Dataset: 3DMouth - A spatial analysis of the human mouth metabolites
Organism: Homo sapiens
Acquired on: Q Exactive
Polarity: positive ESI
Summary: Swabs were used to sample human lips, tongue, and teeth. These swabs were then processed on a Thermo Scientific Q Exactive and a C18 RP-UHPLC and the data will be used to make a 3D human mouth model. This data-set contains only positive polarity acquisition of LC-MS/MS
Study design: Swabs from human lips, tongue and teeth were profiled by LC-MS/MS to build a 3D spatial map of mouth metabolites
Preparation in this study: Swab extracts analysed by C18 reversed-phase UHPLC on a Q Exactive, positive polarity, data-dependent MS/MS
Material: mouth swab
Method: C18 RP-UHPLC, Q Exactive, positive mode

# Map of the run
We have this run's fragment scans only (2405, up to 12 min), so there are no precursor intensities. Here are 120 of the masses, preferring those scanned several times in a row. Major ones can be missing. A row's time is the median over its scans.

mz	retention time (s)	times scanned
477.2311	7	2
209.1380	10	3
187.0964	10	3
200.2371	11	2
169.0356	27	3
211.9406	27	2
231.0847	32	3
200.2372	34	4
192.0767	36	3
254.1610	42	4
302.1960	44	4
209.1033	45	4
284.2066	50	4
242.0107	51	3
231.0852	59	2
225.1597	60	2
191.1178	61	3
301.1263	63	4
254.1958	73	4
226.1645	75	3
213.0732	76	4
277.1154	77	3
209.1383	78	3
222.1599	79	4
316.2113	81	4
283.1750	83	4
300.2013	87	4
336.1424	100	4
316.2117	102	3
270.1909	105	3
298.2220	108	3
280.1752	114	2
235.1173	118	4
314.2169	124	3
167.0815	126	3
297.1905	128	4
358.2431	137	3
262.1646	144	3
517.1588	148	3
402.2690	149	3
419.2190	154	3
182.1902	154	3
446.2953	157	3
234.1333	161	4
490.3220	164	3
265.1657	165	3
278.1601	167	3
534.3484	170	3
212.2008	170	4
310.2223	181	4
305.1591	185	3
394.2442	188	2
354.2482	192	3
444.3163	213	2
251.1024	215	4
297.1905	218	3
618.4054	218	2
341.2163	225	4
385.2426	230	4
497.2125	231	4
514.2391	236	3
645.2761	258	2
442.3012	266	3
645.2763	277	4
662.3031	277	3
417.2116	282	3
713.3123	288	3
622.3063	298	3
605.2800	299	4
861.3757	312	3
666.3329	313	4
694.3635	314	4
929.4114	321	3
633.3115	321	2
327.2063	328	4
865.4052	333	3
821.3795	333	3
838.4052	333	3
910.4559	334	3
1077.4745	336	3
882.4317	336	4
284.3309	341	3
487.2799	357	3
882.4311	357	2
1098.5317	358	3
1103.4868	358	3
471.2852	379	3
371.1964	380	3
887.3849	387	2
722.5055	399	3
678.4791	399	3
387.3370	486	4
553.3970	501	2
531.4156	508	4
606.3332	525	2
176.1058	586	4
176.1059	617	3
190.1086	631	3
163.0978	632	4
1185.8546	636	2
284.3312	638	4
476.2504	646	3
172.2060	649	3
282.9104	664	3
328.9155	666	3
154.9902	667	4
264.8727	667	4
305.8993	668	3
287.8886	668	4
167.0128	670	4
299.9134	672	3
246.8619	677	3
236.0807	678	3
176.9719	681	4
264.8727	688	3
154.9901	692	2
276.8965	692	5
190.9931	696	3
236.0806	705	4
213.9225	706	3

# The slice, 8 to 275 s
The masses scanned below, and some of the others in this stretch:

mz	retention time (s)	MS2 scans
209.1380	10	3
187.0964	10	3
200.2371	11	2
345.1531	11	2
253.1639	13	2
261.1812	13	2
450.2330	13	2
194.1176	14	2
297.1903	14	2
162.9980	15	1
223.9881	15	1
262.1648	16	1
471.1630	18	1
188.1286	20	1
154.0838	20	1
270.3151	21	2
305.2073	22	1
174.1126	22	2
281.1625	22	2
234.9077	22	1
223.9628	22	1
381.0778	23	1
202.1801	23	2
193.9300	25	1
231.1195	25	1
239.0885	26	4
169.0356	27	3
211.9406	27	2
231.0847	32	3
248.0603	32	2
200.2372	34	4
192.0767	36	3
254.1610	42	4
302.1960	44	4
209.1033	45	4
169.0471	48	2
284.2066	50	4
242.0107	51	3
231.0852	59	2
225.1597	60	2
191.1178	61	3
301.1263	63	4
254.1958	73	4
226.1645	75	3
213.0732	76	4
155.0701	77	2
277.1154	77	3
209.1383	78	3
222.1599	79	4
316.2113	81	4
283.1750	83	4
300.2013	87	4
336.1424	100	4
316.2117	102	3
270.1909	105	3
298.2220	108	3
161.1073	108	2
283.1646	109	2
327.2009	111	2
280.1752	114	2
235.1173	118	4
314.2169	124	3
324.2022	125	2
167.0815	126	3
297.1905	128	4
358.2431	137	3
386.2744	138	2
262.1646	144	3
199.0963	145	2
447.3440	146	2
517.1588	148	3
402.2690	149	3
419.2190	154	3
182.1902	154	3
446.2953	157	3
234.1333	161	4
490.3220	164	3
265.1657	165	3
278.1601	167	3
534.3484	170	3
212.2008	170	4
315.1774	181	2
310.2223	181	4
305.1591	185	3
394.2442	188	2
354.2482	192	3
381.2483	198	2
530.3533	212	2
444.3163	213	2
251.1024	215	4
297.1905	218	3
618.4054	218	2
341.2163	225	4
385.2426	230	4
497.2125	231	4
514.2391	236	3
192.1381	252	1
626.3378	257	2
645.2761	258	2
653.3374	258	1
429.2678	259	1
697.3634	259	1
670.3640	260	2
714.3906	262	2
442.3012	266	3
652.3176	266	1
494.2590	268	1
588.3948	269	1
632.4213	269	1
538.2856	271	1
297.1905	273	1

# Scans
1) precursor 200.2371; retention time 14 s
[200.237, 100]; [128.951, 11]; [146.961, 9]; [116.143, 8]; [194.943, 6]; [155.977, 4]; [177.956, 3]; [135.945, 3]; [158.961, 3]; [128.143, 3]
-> Best ion formula, uncertain: C13H30N+. This scan alone may not settle the call.

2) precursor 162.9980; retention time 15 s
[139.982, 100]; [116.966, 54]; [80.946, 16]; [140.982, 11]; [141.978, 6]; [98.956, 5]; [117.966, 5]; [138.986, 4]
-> Reads as inorganic or metal-containing ion. Confidence 0.80.

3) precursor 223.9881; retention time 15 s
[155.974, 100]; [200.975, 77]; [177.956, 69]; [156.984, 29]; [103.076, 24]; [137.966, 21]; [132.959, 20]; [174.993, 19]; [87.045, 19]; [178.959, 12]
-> Reads as inorganic or metal-containing ion. Confidence 0.80.

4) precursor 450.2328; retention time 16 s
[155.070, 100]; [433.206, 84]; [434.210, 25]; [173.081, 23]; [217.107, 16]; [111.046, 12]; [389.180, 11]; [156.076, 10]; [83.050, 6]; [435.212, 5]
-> Likely 1,4,7,14,17,20-hexaoxacyclohexacosane-8,13,21,26-tetrone, O=C1CCCCC(=O)OCCOCCOC(=O)CCCCC(=O)OCCOCCO1 (C20H32O10, [M+NH4]+). Confidence 0.74. Class: Carboxylic acids and derivatives.
Chance of each structure for C20H32O10 [M+NH4]+: 1,4,7,14,17,20-hexaoxacyclohexacosane-8,13,21,26-tetrone, O=C1CCCCC(=O)OCCOCCOC(=O)CCCCC(=O)OCCOCCO1 (74%); none of these (26%)
Peaks: 83.050 C5H7O+; 111.046 C6H7O2+; 173.081 C8H13O4+; 217.107 C10H17O5+; 389.180 C18H29O9+; 433.206 C20H33O10+

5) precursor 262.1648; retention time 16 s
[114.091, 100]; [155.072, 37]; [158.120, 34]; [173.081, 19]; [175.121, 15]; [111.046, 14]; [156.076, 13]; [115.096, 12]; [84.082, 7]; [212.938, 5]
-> Ion C12H24NO5+, likely [M+H]+ of C12H23NO5; structure open. Confidence 0.80.
Peaks: 84.082 C5H10N+; 111.046 C6H7O2+; 114.091 C6H12NO+; 173.081 C8H13O4+

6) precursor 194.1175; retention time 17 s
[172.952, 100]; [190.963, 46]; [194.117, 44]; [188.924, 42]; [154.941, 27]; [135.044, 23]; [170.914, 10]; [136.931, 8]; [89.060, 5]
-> Composition C11H16NO2+; not identified further. This scan alone may not settle the call. Some main peaks are unassigned, so the spectrum may be mixed.

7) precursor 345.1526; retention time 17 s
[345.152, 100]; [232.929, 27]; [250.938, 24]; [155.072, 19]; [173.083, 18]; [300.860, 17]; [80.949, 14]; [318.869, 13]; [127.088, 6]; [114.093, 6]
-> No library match. No formula scored well. Small ions: 127.088 C6H11N2O+, 114.093 C6H12NO+.

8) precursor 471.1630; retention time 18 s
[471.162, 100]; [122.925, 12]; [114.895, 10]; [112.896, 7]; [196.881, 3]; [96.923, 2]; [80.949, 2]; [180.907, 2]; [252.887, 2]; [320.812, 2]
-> Best ion formula, uncertain: C20H32KO10+. Another ion of the same compound would help confirm this.

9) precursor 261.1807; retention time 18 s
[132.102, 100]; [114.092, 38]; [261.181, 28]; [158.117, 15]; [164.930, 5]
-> Best ion formula, uncertain: C12H25N2O4+. Confidence 0.85.
Peaks: 114.092 C6H12NO+; 132.102 C6H14NO2+; 158.117 C8H16NO2+; 261.181 precursor

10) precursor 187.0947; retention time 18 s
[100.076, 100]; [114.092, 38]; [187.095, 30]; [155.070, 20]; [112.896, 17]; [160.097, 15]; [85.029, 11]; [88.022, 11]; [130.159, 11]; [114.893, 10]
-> Reads as inorganic or metal-containing ion. This scan alone may not settle the call. Confidence 0.78.

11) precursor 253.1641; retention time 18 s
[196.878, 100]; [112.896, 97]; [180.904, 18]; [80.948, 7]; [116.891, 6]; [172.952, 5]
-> Best ion formula, uncertain: C11H25O6+. This scan alone may not settle the call. Some main peaks are unassigned, so the spectrum may be mixed.

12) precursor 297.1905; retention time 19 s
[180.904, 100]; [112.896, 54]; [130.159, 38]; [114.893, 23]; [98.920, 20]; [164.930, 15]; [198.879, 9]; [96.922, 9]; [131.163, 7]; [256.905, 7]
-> Best ion formula, uncertain: C13H29O7+. This scan alone may not settle the call. Some main peaks are unassigned, so the spectrum may be mixed.

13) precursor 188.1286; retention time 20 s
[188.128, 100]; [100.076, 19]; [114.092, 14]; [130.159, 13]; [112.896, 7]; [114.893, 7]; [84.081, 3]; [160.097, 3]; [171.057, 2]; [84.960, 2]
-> Best ion formula, uncertain: C9H18NO3+. Confidence 0.76.
Peaks: 84.081 C5H10N+; 100.076 C5H10NO+; 114.092 C6H12NO+; 160.097 C7H14NO3+; 188.128 precursor

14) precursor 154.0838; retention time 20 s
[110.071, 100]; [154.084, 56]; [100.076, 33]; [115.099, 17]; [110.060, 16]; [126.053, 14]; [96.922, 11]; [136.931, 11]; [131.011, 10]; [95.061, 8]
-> Best ion formula, uncertain: C6H13NNaO2+. Confidence 0.72.
Peaks: 100.076 C5H10NO+; 126.053 C4H9NNaO2+; 154.084 precursor

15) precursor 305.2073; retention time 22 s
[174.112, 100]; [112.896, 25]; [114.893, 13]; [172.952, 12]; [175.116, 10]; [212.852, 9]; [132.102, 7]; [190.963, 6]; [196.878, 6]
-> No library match. Formula candidates: C14H29N2O5+ 0.13.

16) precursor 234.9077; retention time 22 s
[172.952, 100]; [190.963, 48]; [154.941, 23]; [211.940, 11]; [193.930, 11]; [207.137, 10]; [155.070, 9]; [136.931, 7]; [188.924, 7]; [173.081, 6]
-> Probably not a sample metabolite as such: iron adduct ion, FeC5H4O5Cl+. Confidence 0.70.

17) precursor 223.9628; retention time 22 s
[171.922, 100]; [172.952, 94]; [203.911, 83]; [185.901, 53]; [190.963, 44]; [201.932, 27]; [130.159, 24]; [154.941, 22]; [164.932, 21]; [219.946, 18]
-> Reads as inorganic or metal-containing ion. Confidence 0.80.

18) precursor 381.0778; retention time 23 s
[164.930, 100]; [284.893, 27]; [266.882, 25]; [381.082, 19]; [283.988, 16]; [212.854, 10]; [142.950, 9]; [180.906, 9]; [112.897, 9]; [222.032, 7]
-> Reads as inorganic or metal-containing ion. This scan alone may not settle the call. Confidence 0.74.

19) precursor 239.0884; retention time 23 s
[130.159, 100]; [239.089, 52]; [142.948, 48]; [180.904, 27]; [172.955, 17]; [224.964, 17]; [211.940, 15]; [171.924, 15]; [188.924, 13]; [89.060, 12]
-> Best ion formula, uncertain: C10H16NaO5+. Another ion of the same compound would help confirm this. Some main peaks are unassigned, so the spectrum may be mixed.

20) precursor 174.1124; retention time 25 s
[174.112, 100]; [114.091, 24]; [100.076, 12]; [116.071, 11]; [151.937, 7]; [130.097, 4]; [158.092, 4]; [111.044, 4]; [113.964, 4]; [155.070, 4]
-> Ion C8H16NO3+, likely [M+H]+ of C8H15NO3; structure open. Confidence 0.86.
Peaks: 100.076 C5H10NO+; 111.044 C6H7O2+; 114.091 C6H12NO+; 116.071 C5H10NO2+; 174.112 precursor

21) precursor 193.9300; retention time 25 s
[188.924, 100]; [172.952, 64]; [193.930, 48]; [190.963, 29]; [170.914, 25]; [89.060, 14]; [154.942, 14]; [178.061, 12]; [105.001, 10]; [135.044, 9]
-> Probably not a sample metabolite as such: iron adduct ion, FeC3H5NO3Cl+. Confidence 0.96.

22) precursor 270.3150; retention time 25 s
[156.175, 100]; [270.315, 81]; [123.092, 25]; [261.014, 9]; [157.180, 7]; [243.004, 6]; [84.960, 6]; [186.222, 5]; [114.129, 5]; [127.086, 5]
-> Best ion formula, uncertain: C18H40N+. Confidence 0.60.
Chance of each structure for C18H40N [M]+: dihexyl(dipropyl)azanium, CCCCCC[N+](CCC)(CCC)CCCCCC (27%); none of these (73%)
Peaks: 114.129 C7H16N+; 156.175 C10H22N+; 186.222 C12H28N+; 270.315 precursor

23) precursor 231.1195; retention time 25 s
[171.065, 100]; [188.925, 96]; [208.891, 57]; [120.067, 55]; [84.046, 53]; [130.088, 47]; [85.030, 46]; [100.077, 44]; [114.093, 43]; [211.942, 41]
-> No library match. No formula scored well. Small ions: 114.093 C6H12NO+.

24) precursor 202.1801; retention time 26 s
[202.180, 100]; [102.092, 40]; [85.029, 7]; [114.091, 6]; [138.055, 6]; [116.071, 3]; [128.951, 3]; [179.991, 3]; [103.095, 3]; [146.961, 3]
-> Ion C11H24NO2+, likely [M+H]+ of C11H23NO2; structure open. This scan alone may not settle the call. Confidence 0.82.
Chance of each structure for C11H23NO2 [M+H]+: 4-Hydroxy-1-(2-hydroxyethyl)-2,2,6,6-tetramethylpiperidine, CC1(C)CC(O)CC(C)(C)N1CCO (19%); none of these (81%)
Peaks: 85.029 C4H5O2+; 102.092 C5H12NO+; 114.091 C6H12NO+; 116.071 C5H10NO2+; 202.180 precursor

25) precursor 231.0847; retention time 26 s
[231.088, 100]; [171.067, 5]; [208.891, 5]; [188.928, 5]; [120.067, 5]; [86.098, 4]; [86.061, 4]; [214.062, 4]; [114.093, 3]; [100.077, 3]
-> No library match. No formula scored well. Small ions: 100.077 C5H10NO+, 86.061 C4H8NO+.

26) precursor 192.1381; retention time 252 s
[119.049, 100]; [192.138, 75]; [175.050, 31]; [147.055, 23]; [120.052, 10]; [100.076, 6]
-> Composition C12H18NO+; not identified further. Confidence 1.00. Class: Benzene and substituted derivatives.
Peaks: 100.076 C5H10NO+; 119.049 C8H7O+; 192.138 precursor

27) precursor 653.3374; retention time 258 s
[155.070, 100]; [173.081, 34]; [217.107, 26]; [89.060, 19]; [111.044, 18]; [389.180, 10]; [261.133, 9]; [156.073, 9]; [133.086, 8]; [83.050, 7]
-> Composition C30H53O15+; not identified further. Confidence 0.94.
Peaks: 83.050 C5H7O+; 89.060 C4H9O2+; 111.044 C6H7O2+; 173.081 C8H13O4+; 217.107 C10H17O5+; 261.133 C12H21O6+; 389.180 C18H29O9+

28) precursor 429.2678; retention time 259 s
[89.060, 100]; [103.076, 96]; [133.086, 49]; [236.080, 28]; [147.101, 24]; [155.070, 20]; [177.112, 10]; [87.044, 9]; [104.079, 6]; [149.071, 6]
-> Ion C19H41O10+, likely [M+H]+ of C19H40O10; structure open. Confidence 0.99. Class: Organooxygen compounds.
Chance of each structure for C19H40O10 [M+H]+: nonaethylene glycol monomethyl ether, COCCOCCOCCOCCOCCOCCOCCOCCOCCO (23%); none of these (77%)
Peaks: 87.044 C4H7O2+; 89.060 C4H9O2+; 103.076 C5H11O2+; 147.101 C7H15O3+; 177.112 C8H17O4+

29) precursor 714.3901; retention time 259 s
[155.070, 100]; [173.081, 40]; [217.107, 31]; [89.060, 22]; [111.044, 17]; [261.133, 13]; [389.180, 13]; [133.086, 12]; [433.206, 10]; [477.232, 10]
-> Ion C32H60NO16+, likely [M+NH4]+ of C32H56O16; structure open. Confidence 0.90.
Peaks: 89.060 C4H9O2+; 111.044 C6H7O2+; 173.081 C8H13O4+; 217.107 C10H17O5+; 261.133 C12H21O6+; 389.180 C18H29O9+; 433.206 C20H33O10+; 477.232 C22H37O11+

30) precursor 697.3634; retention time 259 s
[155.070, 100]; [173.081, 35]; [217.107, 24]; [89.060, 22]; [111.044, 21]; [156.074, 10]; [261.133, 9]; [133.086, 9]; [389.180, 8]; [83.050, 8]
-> Comes out with scan 29, and together they fit one molecule, C32H56O16, as [M+NH4]+ there and [M+H]+ here. The ion is then C32H57O16+.
Peaks: 83.050 C5H7O+; 89.060 C4H9O2+; 111.044 C6H7O2+; 173.081 C8H13O4+; 217.107 C10H17O5+; 261.133 C12H21O6+; 389.180 C18H29O9+

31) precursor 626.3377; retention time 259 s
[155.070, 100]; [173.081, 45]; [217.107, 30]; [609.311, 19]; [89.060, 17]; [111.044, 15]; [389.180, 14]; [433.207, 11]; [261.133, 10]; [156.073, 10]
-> Ion C28H52NO14+, likely [M+NH4]+ of C28H48O14; structure open. Confidence 0.93. Class: Carboxylic acids and derivatives.
Peaks: 89.060 C4H9O2+; 111.044 C6H7O2+; 173.081 C8H13O4+; 217.107 C10H17O5+; 261.133 C12H21O6+; 389.180 C18H29O9+; 433.207 C20H33O10+; 609.311 C28H49O14+

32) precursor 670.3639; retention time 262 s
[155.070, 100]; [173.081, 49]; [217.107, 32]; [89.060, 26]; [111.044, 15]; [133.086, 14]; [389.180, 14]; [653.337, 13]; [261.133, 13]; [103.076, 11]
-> Ion C30H56NO15+, likely [M+NH4]+ of C30H52O15; structure open. Confidence 0.93. Class: Carboxylic acids and derivatives.
Peaks: 89.060 C4H9O2+; 103.076 C5H11O2+; 111.044 C6H7O2+; 173.081 C8H13O4+; 217.107 C10H17O5+; 261.133 C12H21O6+; 389.180 C18H29O9+; 653.337 C30H53O15+

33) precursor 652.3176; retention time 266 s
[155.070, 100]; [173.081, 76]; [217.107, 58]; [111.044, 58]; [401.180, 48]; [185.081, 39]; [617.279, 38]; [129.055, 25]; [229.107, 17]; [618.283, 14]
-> Ion C29H50NO15+, likely [M+NH4]+ of C29H46O15; structure open. Confidence 0.94.
Peaks: 111.044 C6H7O2+; 129.055 C6H9O3+; 173.081 C8H13O4+; 185.081 C9H13O4+; 217.107 C10H17O5+; 229.107 C11H17O5+; 401.180 C19H29O9+; 617.279 C29H45O14+

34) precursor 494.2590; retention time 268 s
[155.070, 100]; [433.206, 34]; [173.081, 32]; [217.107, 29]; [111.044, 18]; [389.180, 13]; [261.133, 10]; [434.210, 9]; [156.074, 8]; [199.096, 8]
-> Ion C22H40NO11+, likely [M+NH4]+ of C22H36O11; structure open. Confidence 0.97. Class: Carboxylic acids and derivatives.
Peaks: 111.044 C6H7O2+; 173.081 C8H13O4+; 199.096 C10H15O4+; 217.107 C10H17O5+; 261.133 C12H21O6+; 389.180 C18H29O9+; 433.206 C20H33O10+

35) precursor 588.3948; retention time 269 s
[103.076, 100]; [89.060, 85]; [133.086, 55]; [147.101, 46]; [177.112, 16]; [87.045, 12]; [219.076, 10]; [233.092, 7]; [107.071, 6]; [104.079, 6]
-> Ion C27H58NO12+, likely [M+NH4]+ of C27H54O12; structure open. Confidence 0.90.
Peaks: 87.045 C4H7O2+; 89.060 C4H9O2+; 103.076 C5H11O2+; 107.071 C4H11O3+; 147.101 C7H15O3+; 177.112 C8H17O4+

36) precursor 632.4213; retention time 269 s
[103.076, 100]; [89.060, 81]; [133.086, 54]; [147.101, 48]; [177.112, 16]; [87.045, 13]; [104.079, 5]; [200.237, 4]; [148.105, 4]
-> Composition C29H62NO13+; not identified further. Confidence 0.94.
Peaks: 87.045 C4H7O2+; 89.060 C4H9O2+; 103.076 C5H11O2+; 147.101 C7H15O3+; 177.112 C8H17O4+; 200.237 C13H30N+

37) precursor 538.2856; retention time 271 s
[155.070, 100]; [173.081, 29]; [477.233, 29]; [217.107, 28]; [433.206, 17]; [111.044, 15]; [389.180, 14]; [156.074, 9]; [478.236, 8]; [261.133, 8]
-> Ion C24H44NO12+, likely [M+NH4]+ of C24H40O12; structure open. Confidence 0.90. Class: Carboxylic acids and derivatives.
Peaks: 111.044 C6H7O2+; 173.081 C8H13O4+; 217.107 C10H17O5+; 261.133 C12H21O6+; 389.180 C18H29O9+; 433.206 C20H33O10+; 477.233 C22H37O11+

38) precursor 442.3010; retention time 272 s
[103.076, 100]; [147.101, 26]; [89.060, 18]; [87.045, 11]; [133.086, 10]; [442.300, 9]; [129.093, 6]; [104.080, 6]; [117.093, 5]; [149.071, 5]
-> Ion C20H44NO9+, likely [M+NH4]+ of C20H40O9; structure open. Confidence 0.93. Class: Organooxygen compounds.
Chance of each structure for C20H40O9 [M+NH4]+: C=CCOCCOCCOCCOCCOCCOCCOCCOCCOC (44%); COCCOCCOCCOCCOCCOCCOCCC(=O)OC(C)(C)C (4%); C=C(C)OCCOCCOCCOCCOCCOCCOCCOCCOC (in silico) (3%); none of these (49%)
Peaks: 87.045 C4H7O2+; 89.060 C4H9O2+; 103.076 C5H11O2+; 117.093 C6H13O2+; 147.101 C7H15O3+; 442.300 precursor

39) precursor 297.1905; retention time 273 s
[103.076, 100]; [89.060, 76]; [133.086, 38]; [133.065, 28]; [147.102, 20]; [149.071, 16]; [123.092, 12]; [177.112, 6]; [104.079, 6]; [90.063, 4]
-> Ion C13H29O7+, likely [M+H]+ of C13H28O7; structure open. Confidence 0.99.
Chance of each structure for C13H28O7 [M+H]+: hexaethylene glycol monomethyl ether, COCCOCCOCCOCCOCCOCCO (55%); none of these (45%)
Peaks: 89.060 C4H9O2+; 103.076 C5H11O2+; 133.065 C9H9O+; 147.102 C7H15O3+; 177.112 C8H17O4+

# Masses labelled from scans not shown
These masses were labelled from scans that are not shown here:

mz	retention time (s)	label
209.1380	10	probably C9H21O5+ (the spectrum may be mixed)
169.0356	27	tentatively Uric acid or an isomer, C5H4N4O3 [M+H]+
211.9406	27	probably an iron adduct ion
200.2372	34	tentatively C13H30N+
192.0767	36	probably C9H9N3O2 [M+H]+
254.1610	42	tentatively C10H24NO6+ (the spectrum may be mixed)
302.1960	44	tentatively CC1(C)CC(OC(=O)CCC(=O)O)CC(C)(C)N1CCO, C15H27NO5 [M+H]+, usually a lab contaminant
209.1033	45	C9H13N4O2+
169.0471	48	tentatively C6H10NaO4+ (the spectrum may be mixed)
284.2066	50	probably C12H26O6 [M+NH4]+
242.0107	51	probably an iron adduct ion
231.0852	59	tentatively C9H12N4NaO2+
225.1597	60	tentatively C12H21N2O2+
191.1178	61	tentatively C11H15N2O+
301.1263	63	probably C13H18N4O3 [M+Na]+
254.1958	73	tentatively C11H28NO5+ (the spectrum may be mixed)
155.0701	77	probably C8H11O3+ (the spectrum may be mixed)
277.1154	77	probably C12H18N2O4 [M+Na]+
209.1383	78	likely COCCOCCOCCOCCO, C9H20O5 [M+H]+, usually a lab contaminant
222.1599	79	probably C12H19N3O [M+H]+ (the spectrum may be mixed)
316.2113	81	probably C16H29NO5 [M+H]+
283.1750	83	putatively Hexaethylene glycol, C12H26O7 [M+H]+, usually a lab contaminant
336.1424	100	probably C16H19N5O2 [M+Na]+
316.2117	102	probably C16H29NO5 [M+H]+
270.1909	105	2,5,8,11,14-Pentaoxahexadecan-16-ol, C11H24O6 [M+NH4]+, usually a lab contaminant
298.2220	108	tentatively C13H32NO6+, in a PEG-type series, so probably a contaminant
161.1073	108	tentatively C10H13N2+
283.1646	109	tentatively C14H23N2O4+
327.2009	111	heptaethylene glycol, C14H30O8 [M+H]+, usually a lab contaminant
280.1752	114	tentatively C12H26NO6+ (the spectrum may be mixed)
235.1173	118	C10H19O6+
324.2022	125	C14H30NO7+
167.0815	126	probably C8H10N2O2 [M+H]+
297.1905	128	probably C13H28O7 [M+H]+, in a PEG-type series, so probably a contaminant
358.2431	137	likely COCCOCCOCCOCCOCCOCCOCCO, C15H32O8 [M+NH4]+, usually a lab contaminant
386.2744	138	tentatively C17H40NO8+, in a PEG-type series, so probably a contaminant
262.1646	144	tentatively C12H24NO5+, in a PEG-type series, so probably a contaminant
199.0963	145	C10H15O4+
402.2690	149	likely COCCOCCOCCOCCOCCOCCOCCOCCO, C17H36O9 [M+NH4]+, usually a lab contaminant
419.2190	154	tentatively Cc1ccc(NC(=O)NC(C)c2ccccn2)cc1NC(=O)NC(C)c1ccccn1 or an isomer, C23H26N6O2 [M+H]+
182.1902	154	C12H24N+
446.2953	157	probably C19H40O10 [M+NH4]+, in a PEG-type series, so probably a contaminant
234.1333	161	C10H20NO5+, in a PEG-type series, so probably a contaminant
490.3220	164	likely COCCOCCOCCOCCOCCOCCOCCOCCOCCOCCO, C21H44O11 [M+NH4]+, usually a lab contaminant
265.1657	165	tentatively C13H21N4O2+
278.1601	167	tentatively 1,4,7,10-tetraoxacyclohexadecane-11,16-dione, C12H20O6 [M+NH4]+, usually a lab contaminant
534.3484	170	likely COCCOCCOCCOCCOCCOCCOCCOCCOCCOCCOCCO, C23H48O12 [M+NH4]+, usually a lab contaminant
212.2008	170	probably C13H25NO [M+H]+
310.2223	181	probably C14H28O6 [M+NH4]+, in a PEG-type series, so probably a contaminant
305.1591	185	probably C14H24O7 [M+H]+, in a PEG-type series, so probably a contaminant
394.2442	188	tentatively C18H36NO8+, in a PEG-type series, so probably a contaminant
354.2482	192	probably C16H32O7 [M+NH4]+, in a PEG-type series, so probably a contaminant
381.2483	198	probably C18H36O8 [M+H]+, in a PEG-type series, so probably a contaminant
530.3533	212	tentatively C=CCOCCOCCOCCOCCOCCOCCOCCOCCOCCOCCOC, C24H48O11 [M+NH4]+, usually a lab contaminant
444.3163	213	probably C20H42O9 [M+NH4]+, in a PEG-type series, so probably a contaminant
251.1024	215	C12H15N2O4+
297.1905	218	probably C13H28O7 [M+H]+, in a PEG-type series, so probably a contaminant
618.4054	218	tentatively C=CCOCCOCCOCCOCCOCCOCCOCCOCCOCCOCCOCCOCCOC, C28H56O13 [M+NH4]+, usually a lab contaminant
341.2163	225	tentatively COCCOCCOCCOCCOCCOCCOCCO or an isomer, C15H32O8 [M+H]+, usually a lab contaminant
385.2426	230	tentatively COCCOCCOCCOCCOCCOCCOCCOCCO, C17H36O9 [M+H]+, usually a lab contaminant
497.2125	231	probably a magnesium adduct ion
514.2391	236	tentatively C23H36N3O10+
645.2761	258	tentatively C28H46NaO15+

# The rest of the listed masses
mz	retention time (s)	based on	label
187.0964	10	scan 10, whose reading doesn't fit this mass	not assigned
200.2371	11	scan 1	tentatively C13H30N+
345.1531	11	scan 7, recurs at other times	not assigned (perhaps background, or a peak's tail)
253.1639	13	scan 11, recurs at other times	tentatively C11H25O6+ (the spectrum may be mixed) (perhaps background, or a peak's tail)
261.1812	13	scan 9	tentatively C12H25N2O4+
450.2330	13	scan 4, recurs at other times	likely 1,4,7,14,17,20-hexaoxacyclohexacosane-8,13,21,26-tetrone, C20H32O10 [M+NH4]+, usually a lab contaminant (perhaps background, or a peak's tail)
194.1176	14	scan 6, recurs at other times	probably C11H16NO2+ (the spectrum may be mixed) (perhaps background, or a peak's tail)
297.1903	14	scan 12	tentatively C13H29O7+ (the spectrum may be mixed)
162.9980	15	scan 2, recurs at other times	probably an inorganic or metal-containing ion (perhaps background, or a peak's tail)
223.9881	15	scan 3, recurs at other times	probably an inorganic or metal-containing ion (perhaps background, or a peak's tail)
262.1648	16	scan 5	probably C12H23NO5 [M+H]+
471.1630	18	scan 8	tentatively C20H32KO10+
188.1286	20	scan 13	tentatively C9H18NO3+
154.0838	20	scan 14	tentatively C6H13NNaO2+
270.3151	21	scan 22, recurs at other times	tentatively C18H40N+ (perhaps background, or a peak's tail)
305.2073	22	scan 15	not assigned
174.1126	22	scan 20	probably C8H15NO3 [M+H]+
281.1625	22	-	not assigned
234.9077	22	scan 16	probably an iron adduct ion
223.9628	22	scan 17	probably an inorganic or metal-containing ion
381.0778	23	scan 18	probably an inorganic or metal-containing ion
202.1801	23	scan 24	probably C11H23NO2 [M+H]+
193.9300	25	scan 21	probably an iron adduct ion
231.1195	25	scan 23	not assigned
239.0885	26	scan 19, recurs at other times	tentatively C10H16NaO5+ (the spectrum may be mixed) (perhaps background, or a peak's tail)
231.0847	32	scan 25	not assigned
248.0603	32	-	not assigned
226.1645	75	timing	probably [M+NH4]+ of the molecule that gives 209.1383 (likely COCCOCCOCCOCCO), usually a lab contaminant
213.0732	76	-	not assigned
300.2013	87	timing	probably [M+NH4]+ of the molecule that gives 283.1750 (putatively Hexaethylene glycol), usually a lab contaminant
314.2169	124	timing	probably [M+NH4]+ of the molecule that gives 297.1905 (C13H28O7), in a PEG-type series, so probably a contaminant
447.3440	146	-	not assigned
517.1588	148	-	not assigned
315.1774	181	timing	probably [M+Na]+ of the molecule that gives 310.2223 (C14H28O6), in a PEG-type series, so probably a contaminant
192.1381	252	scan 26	C12H18NO+
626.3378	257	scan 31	probably C28H48O14 [M+NH4]+, in a PEG-type series, so probably a contaminant
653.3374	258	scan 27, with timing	probably [M+H]+ of the molecule that gives 670.3640 (C30H52O15), in a PEG-type series, so probably a contaminant
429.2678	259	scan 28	probably C19H40O10 [M+H]+
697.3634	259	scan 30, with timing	probably [M+H]+ of the molecule that gives 714.3906 (C32H56O16), in a PEG-type series, so probably a contaminant
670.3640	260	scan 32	probably C30H52O15 [M+NH4]+, in a PEG-type series, so probably a contaminant
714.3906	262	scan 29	probably C32H56O16 [M+NH4]+, in a PEG-type series, so probably a contaminant
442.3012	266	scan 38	probably C20H40O9 [M+NH4]+, in a PEG-type series, so probably a contaminant
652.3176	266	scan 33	probably C29H46O15 [M+NH4]+
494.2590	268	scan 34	probably C22H36O11 [M+NH4]+, in a PEG-type series, so probably a contaminant
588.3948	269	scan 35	probably C27H54O12 [M+NH4]+, in a PEG-type series, so probably a contaminant
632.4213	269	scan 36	C29H62NO13+, in a PEG-type series, so probably a contaminant
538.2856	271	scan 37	probably C24H40O12 [M+NH4]+, in a PEG-type series, so probably a contaminant
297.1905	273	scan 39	probably C13H28O7 [M+H]+

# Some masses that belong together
- At 78 s, 2 masses probably come from one molecule, likely COCCOCCOCCOCCO (C9H20O5), usually a lab contaminant: 209.1383 [M+H]+ and 226.1645 [M+NH4]+.
- At 83 s, 2 masses probably come from one molecule, putatively Hexaethylene glycol (C12H26O7), usually a lab contaminant: 283.1750 [M+H]+ and 300.2013 [M+NH4]+.
- At 128 s, 2 masses probably come from one molecule, C13H28O7, in a PEG-type series, so probably a contaminant: 297.1905 [M+H]+ and 314.2169 [M+NH4]+.
- At 181 s, 2 masses probably come from one molecule, C14H28O6, in a PEG-type series, so probably a contaminant: 310.2223 [M+NH4]+ and 315.1774 [M+Na]+.
- At 260 s, 2 masses probably come from one molecule, C30H52O15, in a PEG-type series, so probably a contaminant: 670.3640 [M+NH4]+ and 653.3374 [M+H]+.
- At 262 s, 2 masses probably come from one molecule, C32H56O16, in a PEG-type series, so probably a contaminant: 714.3906 [M+NH4]+ and 697.3634 [M+H]+.